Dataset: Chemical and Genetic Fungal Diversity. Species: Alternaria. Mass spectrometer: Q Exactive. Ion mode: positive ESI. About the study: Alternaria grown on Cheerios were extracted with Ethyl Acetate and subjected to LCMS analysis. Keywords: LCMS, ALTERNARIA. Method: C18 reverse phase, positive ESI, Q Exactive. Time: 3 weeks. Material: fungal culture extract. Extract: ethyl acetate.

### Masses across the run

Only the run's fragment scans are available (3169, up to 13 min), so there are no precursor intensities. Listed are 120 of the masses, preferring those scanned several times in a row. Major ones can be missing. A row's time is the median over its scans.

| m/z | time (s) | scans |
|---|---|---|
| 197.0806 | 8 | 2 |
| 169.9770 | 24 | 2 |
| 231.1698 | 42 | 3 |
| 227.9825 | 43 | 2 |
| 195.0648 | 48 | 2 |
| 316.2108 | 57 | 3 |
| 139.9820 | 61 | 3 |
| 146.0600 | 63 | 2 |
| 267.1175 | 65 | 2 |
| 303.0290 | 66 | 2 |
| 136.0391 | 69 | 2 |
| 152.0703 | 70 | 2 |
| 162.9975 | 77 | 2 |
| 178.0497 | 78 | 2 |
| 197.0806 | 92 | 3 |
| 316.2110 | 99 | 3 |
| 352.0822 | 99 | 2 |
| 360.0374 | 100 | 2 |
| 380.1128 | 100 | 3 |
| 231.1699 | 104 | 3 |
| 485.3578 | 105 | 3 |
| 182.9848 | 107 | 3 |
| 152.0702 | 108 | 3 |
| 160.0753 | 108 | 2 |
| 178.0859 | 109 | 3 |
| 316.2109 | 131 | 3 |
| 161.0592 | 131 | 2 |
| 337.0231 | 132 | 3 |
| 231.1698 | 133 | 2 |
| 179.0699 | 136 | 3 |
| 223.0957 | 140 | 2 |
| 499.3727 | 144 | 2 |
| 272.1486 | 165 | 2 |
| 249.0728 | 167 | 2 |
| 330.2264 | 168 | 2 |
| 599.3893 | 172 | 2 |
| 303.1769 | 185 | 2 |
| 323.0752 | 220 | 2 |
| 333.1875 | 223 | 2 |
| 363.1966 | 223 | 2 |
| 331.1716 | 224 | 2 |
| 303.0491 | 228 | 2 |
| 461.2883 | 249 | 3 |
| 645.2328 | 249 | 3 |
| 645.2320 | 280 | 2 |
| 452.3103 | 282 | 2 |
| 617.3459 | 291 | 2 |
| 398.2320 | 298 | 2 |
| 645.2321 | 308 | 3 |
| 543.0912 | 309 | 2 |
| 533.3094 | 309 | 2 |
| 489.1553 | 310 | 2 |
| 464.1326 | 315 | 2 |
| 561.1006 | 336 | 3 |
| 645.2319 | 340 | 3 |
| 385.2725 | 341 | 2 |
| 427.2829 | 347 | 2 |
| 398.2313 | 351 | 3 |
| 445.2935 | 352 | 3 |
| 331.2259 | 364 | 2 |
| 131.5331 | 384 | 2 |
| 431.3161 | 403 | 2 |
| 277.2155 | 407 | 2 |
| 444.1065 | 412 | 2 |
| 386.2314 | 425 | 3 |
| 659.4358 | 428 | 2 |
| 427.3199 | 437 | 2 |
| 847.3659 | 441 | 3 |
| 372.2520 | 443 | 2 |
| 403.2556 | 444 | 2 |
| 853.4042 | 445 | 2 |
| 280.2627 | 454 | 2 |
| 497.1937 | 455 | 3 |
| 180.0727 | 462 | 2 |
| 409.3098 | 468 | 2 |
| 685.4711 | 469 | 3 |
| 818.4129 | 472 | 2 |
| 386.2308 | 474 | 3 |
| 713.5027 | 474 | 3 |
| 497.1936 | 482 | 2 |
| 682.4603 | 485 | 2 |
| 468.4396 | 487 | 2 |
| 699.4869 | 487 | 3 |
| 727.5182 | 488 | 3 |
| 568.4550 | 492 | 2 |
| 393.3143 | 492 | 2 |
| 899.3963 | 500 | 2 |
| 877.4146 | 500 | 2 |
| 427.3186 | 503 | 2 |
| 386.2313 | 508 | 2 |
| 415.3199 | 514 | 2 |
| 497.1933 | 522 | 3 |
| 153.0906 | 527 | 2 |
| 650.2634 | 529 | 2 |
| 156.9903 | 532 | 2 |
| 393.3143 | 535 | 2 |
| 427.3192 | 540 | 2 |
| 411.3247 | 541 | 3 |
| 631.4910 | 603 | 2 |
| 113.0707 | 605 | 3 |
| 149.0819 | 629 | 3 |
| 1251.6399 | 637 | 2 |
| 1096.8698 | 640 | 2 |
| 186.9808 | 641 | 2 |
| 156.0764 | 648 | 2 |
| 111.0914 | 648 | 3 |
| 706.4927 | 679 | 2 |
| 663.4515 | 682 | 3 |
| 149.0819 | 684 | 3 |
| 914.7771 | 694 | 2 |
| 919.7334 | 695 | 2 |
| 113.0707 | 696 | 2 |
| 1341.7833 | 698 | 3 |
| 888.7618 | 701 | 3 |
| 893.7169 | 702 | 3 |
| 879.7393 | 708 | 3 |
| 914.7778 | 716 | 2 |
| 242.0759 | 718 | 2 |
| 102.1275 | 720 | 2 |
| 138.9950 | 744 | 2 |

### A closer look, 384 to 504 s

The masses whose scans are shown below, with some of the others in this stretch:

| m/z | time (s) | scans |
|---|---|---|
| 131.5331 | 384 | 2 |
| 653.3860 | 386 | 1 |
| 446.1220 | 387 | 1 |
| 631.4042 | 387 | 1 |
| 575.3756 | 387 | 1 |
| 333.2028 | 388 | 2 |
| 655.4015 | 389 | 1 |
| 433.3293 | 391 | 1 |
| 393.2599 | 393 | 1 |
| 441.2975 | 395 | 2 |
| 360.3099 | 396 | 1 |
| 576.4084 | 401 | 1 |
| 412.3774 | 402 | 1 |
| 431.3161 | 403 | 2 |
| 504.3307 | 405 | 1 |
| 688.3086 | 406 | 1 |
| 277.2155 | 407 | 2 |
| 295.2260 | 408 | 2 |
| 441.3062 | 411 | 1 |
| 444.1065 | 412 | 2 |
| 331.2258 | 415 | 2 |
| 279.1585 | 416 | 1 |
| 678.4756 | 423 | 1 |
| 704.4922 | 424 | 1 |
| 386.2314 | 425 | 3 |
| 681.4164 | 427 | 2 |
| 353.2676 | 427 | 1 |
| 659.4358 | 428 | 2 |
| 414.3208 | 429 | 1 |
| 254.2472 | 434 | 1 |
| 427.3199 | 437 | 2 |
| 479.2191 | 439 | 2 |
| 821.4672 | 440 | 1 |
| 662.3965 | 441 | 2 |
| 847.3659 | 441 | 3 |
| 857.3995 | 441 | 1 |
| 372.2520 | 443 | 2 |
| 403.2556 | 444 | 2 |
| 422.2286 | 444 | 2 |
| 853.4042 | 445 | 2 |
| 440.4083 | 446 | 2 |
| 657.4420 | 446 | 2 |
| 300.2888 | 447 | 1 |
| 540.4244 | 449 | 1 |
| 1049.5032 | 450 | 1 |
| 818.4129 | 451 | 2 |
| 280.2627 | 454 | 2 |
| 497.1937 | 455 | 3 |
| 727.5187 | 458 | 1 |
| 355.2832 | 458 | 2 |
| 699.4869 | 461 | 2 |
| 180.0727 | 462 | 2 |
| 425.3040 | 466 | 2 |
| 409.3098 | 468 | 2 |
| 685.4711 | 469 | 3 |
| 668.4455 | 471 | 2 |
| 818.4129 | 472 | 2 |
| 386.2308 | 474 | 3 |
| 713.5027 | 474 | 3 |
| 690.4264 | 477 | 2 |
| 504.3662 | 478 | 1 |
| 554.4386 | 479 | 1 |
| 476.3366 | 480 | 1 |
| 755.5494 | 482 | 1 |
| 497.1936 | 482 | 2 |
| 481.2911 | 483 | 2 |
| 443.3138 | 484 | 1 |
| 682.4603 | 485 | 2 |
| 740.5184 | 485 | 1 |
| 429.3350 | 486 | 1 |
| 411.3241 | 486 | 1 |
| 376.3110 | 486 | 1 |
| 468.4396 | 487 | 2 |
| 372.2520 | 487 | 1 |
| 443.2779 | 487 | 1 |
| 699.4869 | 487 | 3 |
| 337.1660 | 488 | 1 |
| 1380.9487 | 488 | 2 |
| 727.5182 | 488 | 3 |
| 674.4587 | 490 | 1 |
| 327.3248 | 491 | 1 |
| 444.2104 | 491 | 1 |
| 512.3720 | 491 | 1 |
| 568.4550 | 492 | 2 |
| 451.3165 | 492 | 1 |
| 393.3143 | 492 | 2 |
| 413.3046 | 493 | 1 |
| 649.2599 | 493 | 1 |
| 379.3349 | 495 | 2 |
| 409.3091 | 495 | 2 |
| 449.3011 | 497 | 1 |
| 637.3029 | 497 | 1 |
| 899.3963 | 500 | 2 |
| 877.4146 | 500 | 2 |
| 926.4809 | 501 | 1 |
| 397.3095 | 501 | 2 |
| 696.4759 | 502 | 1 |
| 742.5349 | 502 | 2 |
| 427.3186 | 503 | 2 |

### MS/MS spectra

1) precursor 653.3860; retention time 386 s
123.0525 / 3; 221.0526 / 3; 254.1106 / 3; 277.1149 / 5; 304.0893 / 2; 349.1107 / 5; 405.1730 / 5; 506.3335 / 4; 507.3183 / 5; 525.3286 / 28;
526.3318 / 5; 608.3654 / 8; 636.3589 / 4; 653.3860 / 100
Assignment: Ion C34H54N4NaO7+, likely [M+Na]+ of C34H54N4O7; structure open. (p = 1.00).
Peak formulas, by exact mass: 123.0525: C4H8N2NaO+ | 221.0526: C8H10N2NaO4+ | 254.1106: C9H17N3NaO4+ | 277.1149: C12H18N2NaO4+ | 304.0893: C12H15N3NaO5+ | 349.1107: C13H18N4NaO6+ | 405.1730: C17H26N4NaO6+ | 506.3335: C29H45N3NaO3+ | 608.3654: C33H51N3NaO6+ | 636.3589: C34H51N3NaO7+ | 653.3860: precursor

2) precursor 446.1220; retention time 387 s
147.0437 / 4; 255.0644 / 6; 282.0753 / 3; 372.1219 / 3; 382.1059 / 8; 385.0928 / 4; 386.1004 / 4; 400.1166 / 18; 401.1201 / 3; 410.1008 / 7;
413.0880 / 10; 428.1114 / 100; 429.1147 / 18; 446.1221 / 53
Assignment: Ion C25H20NO7+, likely [M+H]+ of C25H19NO7; structure open. (p = 0.95).
Peak formulas, by exact mass: 255.0644: C15H11O4+ | 382.1059: C24H16NO4+ | 386.1004: C23H16NO5+ | 400.1166: C24H18NO5+ | 410.1008: C25H16NO5+ | 428.1114: C25H18NO6+ | 446.1221: precursor

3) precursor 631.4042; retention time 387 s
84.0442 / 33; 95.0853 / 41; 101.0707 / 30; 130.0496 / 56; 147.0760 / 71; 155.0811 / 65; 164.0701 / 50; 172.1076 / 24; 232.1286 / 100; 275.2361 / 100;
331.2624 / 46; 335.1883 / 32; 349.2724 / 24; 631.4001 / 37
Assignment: Appears at about the same time as scan 1, and the two masses fit one molecule, C34H54N4O7, as [M+Na]+ there and [M+H]+ here. That would make the ion C34H55N4O7+.
Possible structures for C34H54N4O7 [M+H]+ (probability): C=C1NC(=O)C(C)C(CCC(C)C(=O)C=CC(C)=CCCC(C)CCCC)OC(=O)C(CCC(N)=O)NC(=O)C(C)CNC1=O (in silico): 0.13 | something else: 0.87
Peak formulas, by exact mass: 84.0442: C4H6NO+ | 95.0853: C7H11+ | 101.0707: C4H9N2O+ | 130.0496: C5H8NO3+ | 147.0760: C5H11N2O3+ | 155.0811: C7H11N2O2+ | 164.0701: C9H10NO2+ | 172.1076: C7H14N3O2+ | 232.1286: C9H18N3O4+ | 275.2361: C19H31O+ | 331.2624: C22H35O2+ | 335.1883: C22H25NO2+• | 349.2724: C22H37O3+ | 631.4001: precursor

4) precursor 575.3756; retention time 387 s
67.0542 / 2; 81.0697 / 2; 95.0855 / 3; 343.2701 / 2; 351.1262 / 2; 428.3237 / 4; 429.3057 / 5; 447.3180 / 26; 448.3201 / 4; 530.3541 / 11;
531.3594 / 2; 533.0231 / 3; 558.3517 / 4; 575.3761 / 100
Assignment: Ion C29H52N4NaO6+, likely [M+Na]+ of C29H52N4O6; structure open. (p = 0.98).
Peak formulas, by exact mass: 67.0542: C5H7+ | 81.0697: C6H9+ | 95.0855: C7H11+ | 351.1262: C13H20N4NaO6+ | 428.3237: C24H43N3NaO2+ | 429.3057: C21H41N4O5+ | 530.3541: C28H49N3NaO5+ | 558.3517: C29H49N3NaO6+ | 575.3761: precursor

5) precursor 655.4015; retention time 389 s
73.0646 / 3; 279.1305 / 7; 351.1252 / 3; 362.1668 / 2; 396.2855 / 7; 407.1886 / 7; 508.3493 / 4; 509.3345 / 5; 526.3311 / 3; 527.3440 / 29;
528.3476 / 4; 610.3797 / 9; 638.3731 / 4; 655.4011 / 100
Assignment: Ion C34H56N4NaO7+, likely [M+Na]+ of C34H56N4O7; structure open. This ion alone may not settle the call. (p = 0.84).
Peak formulas, by exact mass: 73.0646: C4H9O+ | 279.1305: C12H20N2NaO4+ | 351.1252: C24H17NO2+• | 362.1668: C16H25N3NaO5+ | 407.1886: C17H28N4NaO6+ | 508.3493: C29H47N3NaO3+ | 610.3797: C33H53N3NaO6+ | 655.4011: precursor

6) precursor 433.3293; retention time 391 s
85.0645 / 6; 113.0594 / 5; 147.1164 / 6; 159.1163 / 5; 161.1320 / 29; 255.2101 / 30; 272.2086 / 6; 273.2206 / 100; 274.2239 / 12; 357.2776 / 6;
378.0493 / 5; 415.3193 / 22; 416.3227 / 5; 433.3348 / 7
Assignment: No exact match. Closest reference: Tigogenin, CC1CCC2(OC1)OC1CC3C4CCC5CC(O)CCC5(C)C4CCC3(C)C1C2C ([M+H]+ 417.3363), shifted by +15.9949 (+O). Formula C27H44O4, [M+H]+. The link is tentative.
Peak formulas, by exact mass: 85.0645: C5H9O+ | 147.1164: C11H15+ | 159.1163: C12H15+ | 161.1320: C12H17+ | 255.2101: C19H27+ | 273.2206: C19H29O+ | 433.3348: precursor

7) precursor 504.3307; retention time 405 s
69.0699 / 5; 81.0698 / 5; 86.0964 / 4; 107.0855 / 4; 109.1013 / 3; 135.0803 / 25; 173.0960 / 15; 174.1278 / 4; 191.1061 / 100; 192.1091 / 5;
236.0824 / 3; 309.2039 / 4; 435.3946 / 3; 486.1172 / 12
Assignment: Ion C29H46NO6+, likely [M+NH4]+ of C29H42O6; structure open. (p = 0.92). Likely class: Benzene and substituted derivatives.
Peak formulas, by exact mass: 69.0699: C5H9+ | 81.0698: C6H9+ | 135.0803: C9H11O+ | 173.0960: C12H13O+ | 191.1061: C12H15O2+

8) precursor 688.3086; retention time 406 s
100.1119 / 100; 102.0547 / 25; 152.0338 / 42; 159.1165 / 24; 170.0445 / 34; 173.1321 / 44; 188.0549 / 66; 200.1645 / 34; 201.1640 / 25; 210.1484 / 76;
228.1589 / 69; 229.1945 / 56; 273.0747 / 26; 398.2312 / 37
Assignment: By mass alone: 173.1321 C13H17+, 170.0445 C7H8NO4+, 159.1165 C12H15+, 102.0547 C4H8NO2+, 100.1119 C6H14N+. Formula candidates: C39H46NO10+ 0.26; C32H51NO13P+ 0.17.

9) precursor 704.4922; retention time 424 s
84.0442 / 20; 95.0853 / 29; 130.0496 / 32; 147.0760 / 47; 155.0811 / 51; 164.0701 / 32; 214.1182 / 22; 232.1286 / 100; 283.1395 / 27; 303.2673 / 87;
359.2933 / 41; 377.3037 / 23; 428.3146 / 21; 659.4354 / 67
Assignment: Composition C37H70NO11+; not identified further. This ion alone may not settle the call. (p = 0.92).
Peak formulas, by exact mass: 84.0442: C4H6NO+ | 95.0853: C7H11+ | 130.0496: C5H8NO3+ | 164.0701: C9H10NO2+ | 303.2673: C21H35O+ | 359.2933: C24H39O2+ | 377.3037: C24H41O3+ | 659.4354: C35H63O11+

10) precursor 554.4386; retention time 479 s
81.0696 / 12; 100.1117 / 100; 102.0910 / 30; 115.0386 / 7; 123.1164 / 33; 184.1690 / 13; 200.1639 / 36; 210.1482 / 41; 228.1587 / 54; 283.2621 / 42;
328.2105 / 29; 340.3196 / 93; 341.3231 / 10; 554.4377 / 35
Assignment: Formula candidates: C32H60NO6+ 0.50. If C32H60NO6+: fragments: 340.3196 C21H42NO2+, 328.2105 C17H30NO5+, 283.2621 C18H35O2+, 228.1587 C12H22NO3+, 210.1482 C12H20NO2+, 200.1639 C11H22NO2+, 184.1690 C11H22NO+, 123.1164 C9H15+, 115.0386 C5H7O3+, 81.0696 C6H9+.

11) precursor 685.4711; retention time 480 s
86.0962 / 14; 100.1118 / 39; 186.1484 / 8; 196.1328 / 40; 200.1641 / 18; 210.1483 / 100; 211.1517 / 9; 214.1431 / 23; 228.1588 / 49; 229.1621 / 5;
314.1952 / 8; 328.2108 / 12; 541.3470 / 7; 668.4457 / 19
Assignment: Ion C35H65N4O9+, likely [M+NH4]+ of C35H61N3O9; structure open. (p = 1.00). Likely class: Peptidomimetics.
Possible structures for C35H61N3O9 [M+NH4]+ (probability): Enniatin A1, CCC(C)C1C(=O)OC(C(C)C)C(=O)N(C)C(C(C)CC)C(=O)OC(C(C)C)C(=O)N(C)C(C(C)C)C(=O)OC(C(C)C)C(=O)N1C: 0.10 | CCC(C)C1C(=O)OC(C(C)C)C(=O)N(C)C(CC(C)C)C(=O)OC(C(C)C)C(=O)N(C)C(C(C)C)C(=O)OC(C(C)C)C(=O)N1C: 0.03 | something else: 0.87
Peak formulas, by exact mass: 86.0962: C5H12N+ | 100.1118: C6H14N+ | 186.1484: C10H20NO2+ | 196.1328: C11H18NO2+ | 200.1641: C11H22NO2+ | 210.1483: C12H20NO2+ | 214.1431: C11H20NO3+ | 228.1588: C12H22NO3+ | 314.1952: C16H28NO5+ | 328.2108: C17H30NO5+ | 541.3470: C28H49N2O8+ | 668.4457: C35H62N3O9+

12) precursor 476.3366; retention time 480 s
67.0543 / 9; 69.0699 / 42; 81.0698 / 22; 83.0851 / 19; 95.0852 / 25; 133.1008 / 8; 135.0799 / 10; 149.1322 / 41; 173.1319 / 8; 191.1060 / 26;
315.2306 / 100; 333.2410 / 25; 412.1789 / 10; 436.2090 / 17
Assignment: Tentatively Chaxine B, CC(C)C(C)C=CC(C)C1CCC2C(=CC(=O)OC3(C)CCC(O)CC3=O)C(=O)CCC21C or a related isomer (C28H42O5, [M+NH4]+). (p = 0.51).
Possible structures for C28H42O5 [M+NH4]+ (probability): Chaxine B, CC(C)C(C)C=CC(C)C1CCC2C(=CC(=O)OC3(C)CCC(O)CC3=O)C(=O)CCC21C: 0.41 | CC(C)C(C)C=CC(C)C1CCC2C(=CC(=O)OC3CCC(C)(O)C(=O)C3)C(=O)CCC21C: 0.06 | something else: 0.53
Peak formulas, by exact mass: 67.0543: C5H7+ | 69.0699: C5H9+ | 81.0698: C6H9+ | 83.0851: C6H11+ | 95.0852: C7H11+ | 133.1008: C10H13+ | 135.0799: C9H11O+ | 149.1322: C11H17+ | 173.1319: C13H17+ | 191.1060: C12H15O2+ | 315.2306: C21H31O2+ | 333.2410: C21H33O3+

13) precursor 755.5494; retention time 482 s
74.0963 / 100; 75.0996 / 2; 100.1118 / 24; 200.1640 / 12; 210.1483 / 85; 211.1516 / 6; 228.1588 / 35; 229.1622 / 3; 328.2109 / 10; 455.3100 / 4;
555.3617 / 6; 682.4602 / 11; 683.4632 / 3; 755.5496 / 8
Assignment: By mass alone: 100.1118 C6H14N+, 74.0963 C4H12N+. Formula candidates: C40H75N4O9+ 0.12.

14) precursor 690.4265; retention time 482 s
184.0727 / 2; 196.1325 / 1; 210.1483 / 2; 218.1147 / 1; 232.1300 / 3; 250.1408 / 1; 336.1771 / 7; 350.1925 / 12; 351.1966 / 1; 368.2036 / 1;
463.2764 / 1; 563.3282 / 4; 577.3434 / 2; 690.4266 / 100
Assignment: Ion C35H61N3NaO9+, likely [M+Na]+ of C35H61N3O9; structure open. (p = 0.91). Likely class: Peptidomimetics.
Peak formulas, by exact mass: 196.1325: C11H18NO2+ | 210.1483: C12H20NO2+ | 218.1147: C11H17NNaO2+ | 232.1300: C12H19NNaO2+ | 250.1408: C12H21NNaO3+ | 336.1771: C16H27NNaO5+ | 368.2036: C17H31NNaO6+ | 463.2764: C23H40N2NaO6+ | 563.3282: C28H48N2NaO8+ | 577.3434: C29H50N2NaO8+ | 690.4266: precursor

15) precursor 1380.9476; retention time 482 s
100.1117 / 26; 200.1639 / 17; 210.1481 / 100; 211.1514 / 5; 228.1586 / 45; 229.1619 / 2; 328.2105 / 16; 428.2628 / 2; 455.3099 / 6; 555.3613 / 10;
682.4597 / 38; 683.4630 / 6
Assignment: Likely Enniatin A, CCC(C)C1C(=O)OC(C(C)C)C(=O)N(C)C(C(C)CC)C(=O)OC(C(C)C)C(=O)N(C)C(C(C)CC)C(=O)OC(C(C)C)C(=O)N1C or a close isomer (C36H63N3O9, [2M+NH4]+). (p = 0.83). Likely class: Peptidomimetics. This ion alone may not settle the call.
Peak formulas, by exact mass: 100.1117: C6H14N+ | 200.1639: C11H22NO2+ | 210.1481: C12H20NO2+ | 228.1586: C12H22NO3+ | 328.2105: C17H30NO5+ | 455.3099: C24H43N2O6+

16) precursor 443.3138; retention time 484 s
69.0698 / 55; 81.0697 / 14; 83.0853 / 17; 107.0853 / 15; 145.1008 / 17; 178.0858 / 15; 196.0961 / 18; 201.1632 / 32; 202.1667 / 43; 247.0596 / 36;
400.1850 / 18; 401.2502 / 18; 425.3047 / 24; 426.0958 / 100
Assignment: Tentative composition C28H43O4+. Some main peaks are unassigned, so the spectrum may be mixed.

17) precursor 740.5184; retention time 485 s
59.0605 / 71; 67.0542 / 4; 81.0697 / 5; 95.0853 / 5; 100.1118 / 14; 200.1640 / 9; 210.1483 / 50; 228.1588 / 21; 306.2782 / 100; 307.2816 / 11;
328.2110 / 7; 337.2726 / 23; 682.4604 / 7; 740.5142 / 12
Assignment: Tentatively LNAPE 18:2/N-18:2, CCCCCC=CCC=CCCCCCCCC(=O)NCCOP(=O)(O)OCC(O)COC(=O)CCCCCCCC=CCC=CCCCCC or a related isomer (C41H74NO8P, [M+H]+). This scan alone may not settle the call. (p = 0.52).
Peak formulas, by exact mass: 67.0542: C5H7+ | 81.0697: C6H9+ | 95.0853: C7H11+ | 100.1118: C6H14N+ | 200.1640: C11H22NO2+ | 210.1483: C12H20NO2+ | 228.1588: C12H22NO3+ | 306.2782: C20H36NO+ | 328.2110: C17H30NO5+ | 337.2726: C21H37O3+ | 740.5142: precursor

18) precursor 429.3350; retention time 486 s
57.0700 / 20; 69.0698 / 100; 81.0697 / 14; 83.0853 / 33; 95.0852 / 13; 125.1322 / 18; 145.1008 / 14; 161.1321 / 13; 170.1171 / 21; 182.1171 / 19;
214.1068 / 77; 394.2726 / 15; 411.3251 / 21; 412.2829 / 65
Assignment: Ion C28H45O3+, likely [M+H]+ of C28H44O3; structure open. (p = 0.76).
Possible structures for C28H44O3 [M+H]+ (probability): Ergosterol peroxide, CC(C)C(C)C=CC(C)C1CCC2C1(C)CCC1C23C=CC2(CC(O)CCC12C)OO3: 0.16 | 3beta,5alpha-dihydroxyergosta-7,22-dien-6-one, CC(C)C(C)C=CC(C)C1CCC2C3=CC(=O)C4(O)CC(O)CCC4(C)C3CCC21C: 0.06 | something else: 0.78
Peak formulas, by exact mass: 57.0700: C4H9+ | 69.0698: C5H9+ | 81.0697: C6H9+ | 83.0853: C6H11+ | 95.0852: C7H11+ | 125.1322: C9H17+ | 145.1008: C11H13+ | 161.1321: C12H17+ | 411.3251: C28H43O2+

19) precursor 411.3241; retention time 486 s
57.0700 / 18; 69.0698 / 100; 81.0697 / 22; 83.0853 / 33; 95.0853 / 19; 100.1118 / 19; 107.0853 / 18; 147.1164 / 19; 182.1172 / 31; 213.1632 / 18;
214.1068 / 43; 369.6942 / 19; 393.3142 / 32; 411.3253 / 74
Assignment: Appears at about the same time as scan 18, and the two masses fit one molecule, C28H44O3, as [M+H]+ there and [M+H-H2O]+ here. That would make the ion C28H43O2+.
Peak formulas, by exact mass: 57.0700: C4H9+ | 69.0698: C5H9+ | 81.0697: C6H9+ | 83.0853: C6H11+ | 95.0853: C7H11+ | 107.0853: C8H11+ | 147.1164: C11H15+ | 213.1632: C16H21+ | 393.3142: C28H41O+ | 411.3253: precursor

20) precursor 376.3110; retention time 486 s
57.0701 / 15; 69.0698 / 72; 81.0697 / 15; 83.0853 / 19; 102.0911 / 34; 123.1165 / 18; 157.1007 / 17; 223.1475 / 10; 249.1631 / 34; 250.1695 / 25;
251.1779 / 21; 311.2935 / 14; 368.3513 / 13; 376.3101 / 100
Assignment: By mass alone: 157.1007 C12H13+, 123.1165 C9H15+, 102.0911 C5H12NO+, 83.0853 C6H11+, 81.0697 C6H9+, 69.0698 C5H9+, 57.0701 C4H9+.

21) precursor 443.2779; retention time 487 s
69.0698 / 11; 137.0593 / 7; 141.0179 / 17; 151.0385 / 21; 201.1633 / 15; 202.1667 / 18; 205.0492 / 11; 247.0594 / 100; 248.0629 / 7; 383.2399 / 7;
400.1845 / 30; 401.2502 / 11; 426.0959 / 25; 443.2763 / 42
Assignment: Tentative composition C27H39O5+. (p = 0.70).
Peak formulas, by exact mass: 69.0698: C5H9+ | 137.0593: C8H9O2+ | 141.0179: C6H5O4+ | 151.0385: C8H7O3+ | 201.1633: C15H21+ | 205.0492: C11H9O4+ | 247.0594: C13H11O5+ | 443.2763: precursor

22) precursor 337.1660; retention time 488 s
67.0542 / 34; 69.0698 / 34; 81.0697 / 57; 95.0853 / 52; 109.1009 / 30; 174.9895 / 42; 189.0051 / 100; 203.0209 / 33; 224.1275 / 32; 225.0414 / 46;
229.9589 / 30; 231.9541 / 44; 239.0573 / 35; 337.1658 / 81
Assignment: Reads as metal adduct ion. (p = 0.54)

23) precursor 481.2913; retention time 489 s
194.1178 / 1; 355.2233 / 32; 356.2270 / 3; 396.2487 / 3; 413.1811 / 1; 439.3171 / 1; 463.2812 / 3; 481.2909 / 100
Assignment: Comes out with scan 12, and the two masses fit one molecule, C28H42O5, as [M+NH4]+ there and [M+Na]+ here. That would make the ion C28H42NaO5+.
Peak formulas, by exact mass: 355.2233: C21H32NaO3+ | 463.2812: C28H40NaO4+ | 481.2909: precursor

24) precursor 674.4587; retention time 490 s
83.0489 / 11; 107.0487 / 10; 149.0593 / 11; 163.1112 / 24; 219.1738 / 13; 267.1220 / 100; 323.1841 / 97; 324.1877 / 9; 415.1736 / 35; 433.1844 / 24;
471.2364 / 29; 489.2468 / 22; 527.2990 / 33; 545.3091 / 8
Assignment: Likely CC(C)(C)c1cc(CCC(=O)OCC(CO)(CO)COC(=O)CCc2cc(C(C)(C)C)c(O)c(C(C)(C)C)c2)cc(C(C)(C)C)c1O (C39H60O8, [M+NH4]+). (p = 0.77). Likely class: Benzene and substituted derivatives.
Possible structures for C39H60O8 [M+NH4]+ (probability): CC(C)(C)c1cc(CCC(=O)OCC(CO)(CO)COC(=O)CCc2cc(C(C)(C)C)c(O)c(C(C)(C)C)c2)cc(C(C)(C)C)c1O: 0.77 | something else: 0.23
Peak formulas, by exact mass: 83.0489: C5H7O+ | 107.0487: C7H7O+ hydroxybenzyl | 149.0593: C9H9O2+ | 163.1112: C11H15O+ | 219.1738: C15H23O+ (*Cc1cc(C(C)(C)C)c(O)c(C(C)(C)C)c1) | 267.1220: C14H19O5+ | 323.1841: C18H27O5+ | 433.1844: C23H29O8+ | 489.2468: C27H37O8+ | 545.3091: C31H45O8+

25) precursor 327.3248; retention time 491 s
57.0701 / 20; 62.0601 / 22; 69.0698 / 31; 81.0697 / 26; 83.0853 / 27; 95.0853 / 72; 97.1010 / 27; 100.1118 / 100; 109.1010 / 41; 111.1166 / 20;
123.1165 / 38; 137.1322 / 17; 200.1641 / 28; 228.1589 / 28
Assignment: Ion C21H43O2+, likely [M+H]+ of C21H42O2; structure open. (p = 0.87).
Peak formulas, by exact mass: 57.0701: C4H9+ | 69.0698: C5H9+ | 81.0697: C6H9+ | 83.0853: C6H11+ | 95.0853: C7H11+ | 97.1010: C7H13+ | 109.1010: C8H13+ | 111.1166: C8H15+ | 123.1165: C9H15+ | 137.1322: C10H17+

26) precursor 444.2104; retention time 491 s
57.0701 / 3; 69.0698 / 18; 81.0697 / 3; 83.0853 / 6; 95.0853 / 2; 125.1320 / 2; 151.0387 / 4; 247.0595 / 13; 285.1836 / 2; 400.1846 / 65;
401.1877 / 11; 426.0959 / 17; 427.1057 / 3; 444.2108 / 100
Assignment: By mass alone: 83.0853 C6H11+, 69.0698 C5H9+, 57.0701 C4H9+.

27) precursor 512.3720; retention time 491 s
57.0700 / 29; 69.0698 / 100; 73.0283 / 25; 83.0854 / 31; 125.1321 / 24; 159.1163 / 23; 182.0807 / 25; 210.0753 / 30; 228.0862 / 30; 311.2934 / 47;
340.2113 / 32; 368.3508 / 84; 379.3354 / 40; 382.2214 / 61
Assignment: Ion C32H50NO4+, likely [M+H]+ of C32H49NO4; structure open. This scan alone may not settle the call. (p = 0.71).
Possible structures for C32H49NO4 [M+H]+ (probability): 1-(ergostan-3beta-yl)-aspartate, CC(C)C(C)C=CC(C)C1CCC2C3=CC=C4CC(OC(=O)C(N)CC(=O)O)CCC4(C)C3CCC21C: 0.21 | something else: 0.79
Peak formulas, by exact mass: 57.0700: C4H9+ | 69.0698: C5H9+ | 73.0283: C3H5O2+ | 83.0854: C6H11+ | 125.1321: C9H17+ | 159.1163: C12H15+ | 182.0807: C9H12NO3+ | 210.0753: C10H12NO4+ | 311.2934: C20H39O2+ | 379.3354: C28H43+

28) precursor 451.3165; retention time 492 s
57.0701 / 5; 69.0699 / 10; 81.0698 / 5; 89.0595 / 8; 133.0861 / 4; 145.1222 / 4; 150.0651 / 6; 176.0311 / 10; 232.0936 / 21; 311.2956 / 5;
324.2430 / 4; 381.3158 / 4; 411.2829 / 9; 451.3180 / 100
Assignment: Tentative composition C28H44NaO3+. This scan alone may not settle the call.

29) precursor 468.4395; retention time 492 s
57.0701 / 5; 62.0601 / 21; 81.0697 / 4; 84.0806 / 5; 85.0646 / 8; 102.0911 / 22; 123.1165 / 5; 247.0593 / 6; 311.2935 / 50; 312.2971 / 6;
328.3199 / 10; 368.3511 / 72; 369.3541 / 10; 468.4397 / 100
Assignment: Likely CCCCCCCCCCCCCCCCCC(=O)OCCN1C(C)(C)CC(O)CC1(C)C or a close isomer (C29H57NO3, [M+H]+). (p = 0.71). Likely class: Fatty Acyls.
Peak formulas, by exact mass: 57.0701: C4H9+ | 62.0601: C2H8NO+ | 81.0697: C6H9+ | 84.0806: C5H10N+ | 85.0646: C5H9O+ | 102.0911: C5H12NO+ | 123.1165: C9H15+ | 311.2935: C20H39O2+ | 328.3199: C20H42NO2+ | 368.3511: C23H46NO2+ | 468.4397: precursor

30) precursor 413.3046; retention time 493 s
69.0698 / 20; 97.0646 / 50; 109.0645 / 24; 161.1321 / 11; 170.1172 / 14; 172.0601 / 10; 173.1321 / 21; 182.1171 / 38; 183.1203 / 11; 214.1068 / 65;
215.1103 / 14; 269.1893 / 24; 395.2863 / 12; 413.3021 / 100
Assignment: Tentative composition C27H41O3+. (p = 0.57).
Possible structures for C27H40O3 [M+H]+ (probability): spirost-4-en-3-one, CC1CCC2(OC1)OC1CC3C4CCC5=CC(=O)CCC5(C)C4CCC3(C)C1C2C: 0.44 | something else: 0.56
Peak formulas, by exact mass: 69.0698: C5H9+ | 97.0646: C6H9O+ | 109.0645: C7H9O+ | 161.1321: C12H17+ | 173.1321: C13H17+ | 269.1893: C19H25O+ | 413.3021: precursor

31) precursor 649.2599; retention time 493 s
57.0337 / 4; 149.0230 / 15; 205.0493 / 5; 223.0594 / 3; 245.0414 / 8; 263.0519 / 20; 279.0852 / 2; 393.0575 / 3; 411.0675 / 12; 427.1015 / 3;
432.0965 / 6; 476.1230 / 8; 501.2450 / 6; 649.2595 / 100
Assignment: Ion C34H42NaO11+, likely [M+Na]+ of C34H42O11; structure open. (p = 0.76).
Peak formulas, by exact mass: 57.0337: C3H5O+ | 149.0230: C8H5O3+ | 205.0493: C11H9O4+ | 223.0594: C11H11O5+ | 245.0414: C11H10NaO5+ | 263.0519: C11H12NaO6+ | 279.0852: C14H15O6+ | 393.0575: C19H14NaO8+ | 411.0675: C19H16NaO9+ | 427.1015: C22H19O9+ | 501.2450: C26H38NaO8+ | 649.2595: precursor

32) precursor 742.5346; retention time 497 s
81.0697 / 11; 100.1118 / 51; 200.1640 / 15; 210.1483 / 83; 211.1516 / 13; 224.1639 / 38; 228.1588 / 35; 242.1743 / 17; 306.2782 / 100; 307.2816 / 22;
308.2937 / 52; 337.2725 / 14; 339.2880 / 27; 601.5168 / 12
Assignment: Likely LNAPE 18:1/N-18:2, CCCCCC=CCC=CCCCCCCCC(=O)NCCOP(=O)(O)OCC(O)COC(=O)CCCCCCCC=CCCCCCCCC or a close isomer (C41H76NO8P, [M+H]+). (p = 0.71). Likely class: Glycerophospholipids.
Possible structures for C41H76NO8P [M+H]+ (probability): LNAPE 18:1/N-18:2, CCCCCC=CCC=CCCCCCCCC(=O)NCCOP(=O)(O)OCC(O)COC(=O)CCCCCCCC=CCCCCCCCC: 0.18 | something else: 0.82
Peak formulas, by exact mass: 81.0697: C6H9+ | 100.1118: C6H14N+ | 200.1640: C11H22NO2+ | 210.1483: C12H20NO2+ | 224.1639: C13H22NO2+ | 228.1588: C12H22NO3+ | 242.1743: C13H24NO3+ | 306.2782: C20H36NO+ | 308.2937: C20H38NO+ | 337.2725: C21H37O3+ | 339.2880: C21H39O3+ | 601.5168: C39H69O4+

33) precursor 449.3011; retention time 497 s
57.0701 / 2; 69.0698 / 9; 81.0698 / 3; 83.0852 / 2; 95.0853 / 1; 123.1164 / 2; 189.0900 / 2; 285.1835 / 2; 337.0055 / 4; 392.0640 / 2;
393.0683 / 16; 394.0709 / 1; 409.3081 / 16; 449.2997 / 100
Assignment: Tentative composition C28H42NaO3+. (p = 0.59).
Peak formulas, by exact mass: 57.0701: C4H9+ | 69.0698: C5H9+ | 81.0698: C6H9+ | 83.0852: C6H11+ | 95.0853: C7H11+ | 123.1164: C9H15+ | 189.0900: C12H13O2+ | 285.1835: C19H25O2+ | 449.2997: precursor

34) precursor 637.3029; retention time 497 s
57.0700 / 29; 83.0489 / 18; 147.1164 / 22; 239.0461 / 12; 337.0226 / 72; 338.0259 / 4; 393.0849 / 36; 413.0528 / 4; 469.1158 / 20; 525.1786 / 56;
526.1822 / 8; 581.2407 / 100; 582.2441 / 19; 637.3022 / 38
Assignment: Tentative composition C33H51O8P2+. (p = 0.58).
Possible structures for C33H50O8P2 [M+H]+ (probability): CC(C)(C)c1ccc(OP2(=O)OCC3(CO2)COP(=O)(Oc2ccc(C(C)(C)C)cc2C(C)(C)C)OC3)c(C(C)(C)C)c1: 0.47 | something else: 0.53
Peak formulas, by exact mass: 57.0700: C4H9+ | 83.0489: C5H7O+ | 147.1164: C11H15+ | 239.0461: C11H12O4P+ | 337.0226: C11H15O8P2+ | 393.0849: C15H23O8P2+ | 413.0528: C17H19O8P2+ | 469.1158: C21H27O8P2+ | 525.1786: C25H35O8P2+ | 581.2407: C29H43O8P2+ | 637.3022: precursor

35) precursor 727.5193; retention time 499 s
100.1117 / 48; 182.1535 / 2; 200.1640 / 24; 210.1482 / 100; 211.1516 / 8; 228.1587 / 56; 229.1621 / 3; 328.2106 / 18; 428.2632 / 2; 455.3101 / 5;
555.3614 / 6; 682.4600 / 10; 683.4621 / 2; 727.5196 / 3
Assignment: Tentative composition C38H71N4O9+. (p = 0.59).
Peak formulas, by exact mass: 100.1117: C6H14N+ | 200.1640: C11H22NO2+ | 210.1482: C12H20NO2+ | 228.1587: C12H22NO3+ | 328.2106: C17H30NO5+ | 455.3101: C24H43N2O6+ | 555.3614: C29H51N2O8+ | 682.4600: C36H64N3O9+ | 727.5196: precursor

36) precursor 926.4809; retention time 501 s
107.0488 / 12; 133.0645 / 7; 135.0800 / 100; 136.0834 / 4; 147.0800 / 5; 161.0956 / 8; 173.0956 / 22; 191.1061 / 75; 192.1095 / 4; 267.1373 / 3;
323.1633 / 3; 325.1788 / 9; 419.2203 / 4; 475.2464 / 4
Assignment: Tentatively CC(C)(c1ccc(OCC(O)COc2ccc(C(C)(C)c3ccc(OCC4CO4)cc3)cc2)cc1)c1ccc(OCC(O)COc2ccc(C(C)(C)c3ccc(OCC4CO4)cc3)cc2)cc1 (C57H64O10, [M+NH4]+). (p = 0.65). Likely class: Benzene and substituted derivatives.
Possible structures for C57H64O10 [M+NH4]+ (probability): CC(C)(c1ccc(OCC(O)COc2ccc(C(C)(C)c3ccc(OCC4CO4)cc3)cc2)cc1)c1ccc(OCC(O)COc2ccc(C(C)(C)c3ccc(OCC4CO4)cc3)cc2)cc1: 0.65 | something else: 0.35
Peak formulas, by exact mass: 107.0488: C7H7O+ | 133.0645: C9H9O+ | 135.0800: C9H11O+ | 147.0800: C10H11O+ | 161.0956: C11H13O+ | 173.0956: C12H13O+ | 191.1061: C12H15O2+ | 325.1788: C21H25O3+

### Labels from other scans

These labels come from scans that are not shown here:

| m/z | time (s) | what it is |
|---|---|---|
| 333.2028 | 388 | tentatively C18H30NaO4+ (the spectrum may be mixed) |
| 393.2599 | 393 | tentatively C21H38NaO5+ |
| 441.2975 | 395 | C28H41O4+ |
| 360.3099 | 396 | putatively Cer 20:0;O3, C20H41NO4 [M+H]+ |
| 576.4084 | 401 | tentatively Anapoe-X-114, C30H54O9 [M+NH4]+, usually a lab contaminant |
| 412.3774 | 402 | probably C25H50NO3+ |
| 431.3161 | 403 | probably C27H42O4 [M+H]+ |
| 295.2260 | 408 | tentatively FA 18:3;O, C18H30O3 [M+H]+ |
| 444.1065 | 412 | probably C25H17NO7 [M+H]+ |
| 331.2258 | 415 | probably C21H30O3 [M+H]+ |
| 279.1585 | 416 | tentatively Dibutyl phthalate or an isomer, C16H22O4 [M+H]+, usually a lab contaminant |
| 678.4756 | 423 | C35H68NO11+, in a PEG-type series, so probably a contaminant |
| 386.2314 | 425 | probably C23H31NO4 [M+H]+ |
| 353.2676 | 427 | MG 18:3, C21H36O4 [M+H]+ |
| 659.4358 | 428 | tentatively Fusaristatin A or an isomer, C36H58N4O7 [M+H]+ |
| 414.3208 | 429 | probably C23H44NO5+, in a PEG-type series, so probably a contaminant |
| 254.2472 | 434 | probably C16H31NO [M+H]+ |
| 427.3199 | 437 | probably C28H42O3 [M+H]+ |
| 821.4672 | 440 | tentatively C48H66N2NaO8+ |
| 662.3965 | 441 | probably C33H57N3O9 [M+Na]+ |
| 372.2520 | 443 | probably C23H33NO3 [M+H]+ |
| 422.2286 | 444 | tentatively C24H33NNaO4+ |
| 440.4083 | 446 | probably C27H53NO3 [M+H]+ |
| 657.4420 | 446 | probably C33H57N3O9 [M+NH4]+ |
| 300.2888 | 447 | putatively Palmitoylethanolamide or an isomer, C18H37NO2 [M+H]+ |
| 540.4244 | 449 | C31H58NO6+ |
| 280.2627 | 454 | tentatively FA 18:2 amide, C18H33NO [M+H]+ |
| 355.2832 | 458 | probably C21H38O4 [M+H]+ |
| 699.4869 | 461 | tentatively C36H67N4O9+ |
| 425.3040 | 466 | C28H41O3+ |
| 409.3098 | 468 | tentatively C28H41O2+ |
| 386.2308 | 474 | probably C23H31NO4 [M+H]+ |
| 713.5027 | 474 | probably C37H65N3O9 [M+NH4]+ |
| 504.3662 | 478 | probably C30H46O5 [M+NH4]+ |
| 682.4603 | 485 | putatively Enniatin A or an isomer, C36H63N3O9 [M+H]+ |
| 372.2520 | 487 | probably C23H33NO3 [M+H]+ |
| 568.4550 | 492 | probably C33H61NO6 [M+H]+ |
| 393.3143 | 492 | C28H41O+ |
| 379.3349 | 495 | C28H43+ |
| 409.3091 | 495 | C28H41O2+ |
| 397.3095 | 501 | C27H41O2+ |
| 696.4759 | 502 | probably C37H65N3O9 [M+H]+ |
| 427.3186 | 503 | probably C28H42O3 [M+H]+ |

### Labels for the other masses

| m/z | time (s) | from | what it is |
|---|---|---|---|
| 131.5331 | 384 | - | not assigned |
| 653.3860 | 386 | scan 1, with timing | probably [M+Na]+ of the molecule that gives 631.4042 (C34H54N4O7) |
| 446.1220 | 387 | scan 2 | probably C25H19NO7 [M+H]+ |
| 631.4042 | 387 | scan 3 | probably C34H54N4O7 [M+H]+ |
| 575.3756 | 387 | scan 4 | probably C29H52N4O6 [M+Na]+ |
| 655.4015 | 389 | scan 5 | probably C34H56N4O7 [M+Na]+ |
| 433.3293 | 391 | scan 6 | probably C27H44O4 [M+H]+ |
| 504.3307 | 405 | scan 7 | probably C29H42O6 [M+NH4]+ |
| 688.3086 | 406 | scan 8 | not assigned |
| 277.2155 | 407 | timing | probably [M+H-H2O]+ of the molecule that gives 295.2260 (tentatively FA 18:3;O) |
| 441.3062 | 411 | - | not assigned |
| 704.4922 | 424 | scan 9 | probably C37H70NO11+ |
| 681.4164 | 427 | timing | probably [M+Na]+ of the molecule that gives 659.4358 (tentatively Fusaristatin A or an isomer) |
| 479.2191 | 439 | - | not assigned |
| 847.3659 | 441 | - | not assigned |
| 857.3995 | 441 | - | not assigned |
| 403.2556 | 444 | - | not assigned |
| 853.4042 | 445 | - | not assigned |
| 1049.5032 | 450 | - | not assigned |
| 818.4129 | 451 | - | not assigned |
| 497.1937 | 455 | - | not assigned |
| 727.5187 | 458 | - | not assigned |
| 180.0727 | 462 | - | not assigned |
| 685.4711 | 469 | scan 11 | probably C35H61N3O9 [M+NH4]+ |
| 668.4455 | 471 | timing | probably [M+H]+ of the molecule that gives 685.4711 (C35H61N3O9) |
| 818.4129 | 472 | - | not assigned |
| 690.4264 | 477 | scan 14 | probably C35H61N3O9 [M+Na]+ |
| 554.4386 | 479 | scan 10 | not assigned |
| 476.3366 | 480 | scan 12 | tentatively Chaxine B or an isomer, C28H42O5 [M+NH4]+ |
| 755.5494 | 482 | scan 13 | not assigned |
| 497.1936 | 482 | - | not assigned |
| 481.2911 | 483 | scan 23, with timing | probably [M+Na]+ of the molecule that gives 476.3366 (tentatively Chaxine B or an isomer) |
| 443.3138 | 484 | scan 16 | tentatively C28H43O4+ (the spectrum may be mixed) |
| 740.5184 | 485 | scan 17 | tentatively LNAPE 18:2/N-18:2 or an isomer, C41H74NO8P [M+H]+ |
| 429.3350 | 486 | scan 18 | probably C28H44O3 [M+H]+ |
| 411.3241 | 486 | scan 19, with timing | probably [M+H-H2O]+ of the molecule that gives 429.3350 (C28H44O3) |
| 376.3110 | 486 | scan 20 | not assigned |
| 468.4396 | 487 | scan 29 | likely CCCCCCCCCCCCCCCCCC(=O)OCCN1C(C)(C)CC(O)CC1(C)C or an isomer, C29H57NO3 [M+H]+, usually a lab contaminant |
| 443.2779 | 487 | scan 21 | tentatively C27H39O5+ |
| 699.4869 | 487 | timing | probably [M+NH4]+ of the molecule that gives 682.4603 (putatively Enniatin A or an isomer) |
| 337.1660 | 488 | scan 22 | probably a metal adduct ion |
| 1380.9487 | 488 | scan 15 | likely Enniatin A or an isomer, C36H63N3O9 [2M+NH4]+ |
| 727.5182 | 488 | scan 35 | tentatively C38H71N4O9+ |
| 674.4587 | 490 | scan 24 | likely CC(C)(C)c1cc(CCC(=O)OCC(CO)(CO)COC(=O)CCc2cc(C(C)(C)C)c(O)c(C(C)(C)C)c2)cc(C(C)(C)C)c1O, C39H60O8 [M+NH4]+, usually a lab contaminant |
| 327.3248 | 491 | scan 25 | probably C21H42O2 [M+H]+ |
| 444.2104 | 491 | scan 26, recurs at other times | not assigned (perhaps background, or a peak's tail) |
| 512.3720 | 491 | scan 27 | probably C32H49NO4 [M+H]+ |
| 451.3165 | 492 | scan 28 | tentatively C28H44NaO3+ |
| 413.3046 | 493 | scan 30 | tentatively C27H41O3+ |
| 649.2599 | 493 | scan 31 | probably C34H42O11 [M+Na]+ |
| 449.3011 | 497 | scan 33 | tentatively C28H42NaO3+ |
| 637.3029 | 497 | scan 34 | tentatively C33H51O8P2+ |
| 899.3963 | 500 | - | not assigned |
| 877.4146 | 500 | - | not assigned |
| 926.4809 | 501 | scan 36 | tentatively CC(C)(c1ccc(OCC(O)COc2ccc(C(C)(C)c3ccc(OCC4CO4)cc3)cc2)cc1)c1ccc(OCC(O)COc2ccc(C(C)(C)c3ccc(OCC4CO4)cc3)cc2)cc1, C57H64O10 [M+NH4]+, usually a lab contaminant |
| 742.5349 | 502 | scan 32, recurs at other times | likely LNAPE 18:1/N-18:2 or an isomer, C41H76NO8P [M+H]+ (perhaps background, or a peak's tail) |

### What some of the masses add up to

- At 387 s, 2 masses probably come from one molecule, C34H54N4O7: 631.4042 [M+H]+ and 653.3860 [M+Na]+.
- At 408 s, 2 masses probably come from one molecule, tentatively FA 18:3;O (C18H30O3): 295.2260 [M+H]+ and 277.2155 [M+H-H2O]+.
- At 428 s, 2 masses probably come from one molecule, tentatively Fusaristatin A or an isomer (C36H58N4O7): 659.4358 [M+H]+ and 681.4164 [M+Na]+.
- At 469 s, 2 masses probably come from one molecule, C35H61N3O9: 685.4711 [M+NH4]+ and 668.4455 [M+H]+.
- At 480 s, 2 masses probably come from one molecule, tentatively Chaxine B or an isomer (C28H42O5): 476.3366 [M+NH4]+ and 481.2911 [M+Na]+.
- At 485 s, 2 masses probably come from one molecule, putatively Enniatin A or an isomer (C36H63N3O9): 682.4603 [M+H]+ and 699.4869 [M+NH4]+.
- At 486 s, 2 masses probably come from one molecule, C28H44O3: 429.3350 [M+H]+ and 411.3241 [M+H-H2O]+.